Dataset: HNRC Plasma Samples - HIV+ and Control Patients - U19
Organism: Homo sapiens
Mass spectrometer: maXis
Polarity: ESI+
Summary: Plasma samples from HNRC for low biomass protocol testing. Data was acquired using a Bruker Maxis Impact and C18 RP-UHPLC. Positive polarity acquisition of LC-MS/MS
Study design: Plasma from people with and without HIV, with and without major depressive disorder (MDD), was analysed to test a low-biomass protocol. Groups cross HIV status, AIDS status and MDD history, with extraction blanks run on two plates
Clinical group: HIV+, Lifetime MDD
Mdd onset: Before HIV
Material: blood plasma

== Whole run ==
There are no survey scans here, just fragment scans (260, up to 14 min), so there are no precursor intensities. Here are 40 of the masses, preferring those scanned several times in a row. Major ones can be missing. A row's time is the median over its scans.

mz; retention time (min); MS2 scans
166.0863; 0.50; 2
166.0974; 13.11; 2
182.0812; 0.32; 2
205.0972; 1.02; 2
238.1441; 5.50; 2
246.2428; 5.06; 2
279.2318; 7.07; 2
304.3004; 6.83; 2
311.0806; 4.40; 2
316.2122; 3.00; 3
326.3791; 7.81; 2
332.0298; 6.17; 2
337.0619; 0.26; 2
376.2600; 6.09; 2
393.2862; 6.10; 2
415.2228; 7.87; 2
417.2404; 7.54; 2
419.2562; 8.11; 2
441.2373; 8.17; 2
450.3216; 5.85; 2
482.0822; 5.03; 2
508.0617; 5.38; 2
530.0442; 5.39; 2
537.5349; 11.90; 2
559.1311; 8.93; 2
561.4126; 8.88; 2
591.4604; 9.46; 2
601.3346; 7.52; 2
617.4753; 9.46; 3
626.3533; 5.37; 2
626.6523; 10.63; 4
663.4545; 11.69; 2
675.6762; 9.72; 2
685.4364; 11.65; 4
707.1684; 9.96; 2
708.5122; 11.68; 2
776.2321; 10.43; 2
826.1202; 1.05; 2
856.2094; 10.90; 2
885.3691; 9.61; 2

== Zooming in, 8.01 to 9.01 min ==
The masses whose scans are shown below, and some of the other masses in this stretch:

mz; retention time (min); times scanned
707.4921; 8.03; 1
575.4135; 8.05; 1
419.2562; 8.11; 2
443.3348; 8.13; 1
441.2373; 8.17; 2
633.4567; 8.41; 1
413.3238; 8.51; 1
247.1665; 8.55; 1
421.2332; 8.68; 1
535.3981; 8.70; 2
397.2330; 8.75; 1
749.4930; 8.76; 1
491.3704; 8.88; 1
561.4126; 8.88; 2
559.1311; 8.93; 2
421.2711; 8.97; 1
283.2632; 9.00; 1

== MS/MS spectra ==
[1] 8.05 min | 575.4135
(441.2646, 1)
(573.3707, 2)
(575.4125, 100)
Best ion formula, uncertain: C29H60NaO9+. This ion alone may not settle the call.

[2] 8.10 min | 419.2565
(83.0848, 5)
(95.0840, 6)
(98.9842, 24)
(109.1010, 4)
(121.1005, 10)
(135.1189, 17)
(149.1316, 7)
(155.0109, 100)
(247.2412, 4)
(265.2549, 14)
[M+H]+ of C21H39O6P; a weak lead is CPA(18:1(9Z)/0:0), CCCCCCCCC=CCCCCCCCC(=O)OCC1COP(=O)(O)O1 or something close to it. Class: Glycerophospholipids.
Assigned peaks:
- 83.0848 C6H11+
- 98.9842 H4O4P+
- 109.1010 C8H13+
- 121.1005 C9H13+
- 149.1316 C11H17+
- 155.0109 C3H8O5P+
- 247.2412 C18H31+

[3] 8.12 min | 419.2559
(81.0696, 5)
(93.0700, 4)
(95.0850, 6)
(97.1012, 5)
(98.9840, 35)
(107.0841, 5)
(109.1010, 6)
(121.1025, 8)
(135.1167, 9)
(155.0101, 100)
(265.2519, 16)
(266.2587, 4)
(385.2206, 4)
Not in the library, but it fragments like LPA 18:1 offset by -18.0106 = -H2O. Ion formula C21H40O6P+. The link is tentative.
Assigned peaks:
- 81.0696 C6H9+
- 93.0700 C7H9+
- 95.0850 C7H11+
- 97.1012 C7H13+
- 98.9840 H4O4P+
- 109.1010 C8H13+
- 135.1167 C10H15+
- 155.0101 C3H8O5P+
- 265.2519 C18H33O+

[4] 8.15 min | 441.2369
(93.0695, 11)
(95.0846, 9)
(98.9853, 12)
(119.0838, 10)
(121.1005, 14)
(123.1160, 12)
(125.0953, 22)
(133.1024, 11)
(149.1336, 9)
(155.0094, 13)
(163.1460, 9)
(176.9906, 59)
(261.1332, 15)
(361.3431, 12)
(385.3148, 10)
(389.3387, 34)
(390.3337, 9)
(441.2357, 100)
Elutes with scan 2, and together they fit one molecule, C21H39O6P, as [M+H]+ there and [M+Na]+ here. So this ion is probably C21H39NaO6P+.

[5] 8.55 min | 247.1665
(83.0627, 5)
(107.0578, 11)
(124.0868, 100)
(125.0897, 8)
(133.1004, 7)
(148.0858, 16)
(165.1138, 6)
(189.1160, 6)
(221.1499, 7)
Best ion formula, uncertain: C12H19N6+.
Assigned peaks:
- 124.0868 C6H10N3+
- 165.1138 C8H13N4+ loss of C4H6N2
- 221.1499 C10H17N6+ loss of C2H2

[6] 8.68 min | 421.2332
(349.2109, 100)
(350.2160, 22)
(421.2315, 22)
Likely formula C18H39O7P ([M+Na]+, ion C18H39NaO7P+).
Assigned peaks:
- 349.2109 C15H35NaO5P+ loss of C3H4O2
- 421.2315 precursor
Chance of each structure for C18H39O7P [M+Na]+:
- Tri(butoxyethyl)phosphate, CCCCOCCOP(=O)(OCCOCCCC)OCCOCCCC, p=18%
- 2-[2-(2-dodecoxyethoxy)ethoxy]ethyl dihydrogen phosphate, CCCCCCCCCCCCOCCOCCOCCOP(=O)(O)O, p=3%
- not listed, p=79%

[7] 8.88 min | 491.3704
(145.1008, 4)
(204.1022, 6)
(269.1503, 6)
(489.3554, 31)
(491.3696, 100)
Best ion formula, uncertain: C28H52NaO5+. This ion alone may not settle the call.

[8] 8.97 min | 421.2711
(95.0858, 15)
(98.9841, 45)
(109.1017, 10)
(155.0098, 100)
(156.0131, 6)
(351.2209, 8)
Likely formula C21H41O6P ([M+H]+, ion C21H42O6P+).
Assigned peaks:
- 95.0858 C7H11+
- 98.9841 H4O4P+
- 109.1017 C8H13+
- 155.0098 C3H8O5P+

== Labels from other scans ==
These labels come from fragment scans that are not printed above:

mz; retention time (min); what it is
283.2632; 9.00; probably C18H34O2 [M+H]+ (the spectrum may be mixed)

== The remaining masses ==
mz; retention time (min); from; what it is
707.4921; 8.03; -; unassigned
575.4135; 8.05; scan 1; tentatively C29H60NaO9+
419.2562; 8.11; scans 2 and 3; tentatively CPA(18:1(9Z)/0:0) or an isomer, C21H39O6P [M+H]+
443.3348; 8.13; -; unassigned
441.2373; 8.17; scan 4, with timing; probably [M+Na]+ of the molecule that gives 419.2562 (tentatively CPA(18:1(9Z)/0:0) or an isomer)
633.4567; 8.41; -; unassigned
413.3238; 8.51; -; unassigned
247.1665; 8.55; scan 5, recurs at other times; tentatively C12H19N6+ (perhaps background, or a peak's tail)
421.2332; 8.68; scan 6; probably C18H39O7P [M+Na]+
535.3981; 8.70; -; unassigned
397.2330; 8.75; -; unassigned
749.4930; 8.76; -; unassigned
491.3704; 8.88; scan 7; tentatively C28H52NaO5+
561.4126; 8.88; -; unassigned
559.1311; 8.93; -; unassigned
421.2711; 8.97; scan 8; probably C21H41O6P [M+H]+

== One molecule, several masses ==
- At 8.11 min, 2 masses probably come from one molecule, tentatively CPA(18:1(9Z)/0:0) or an isomer (C21H39O6P): 419.2562 [M+H]+ and 441.2373 [M+Na]+.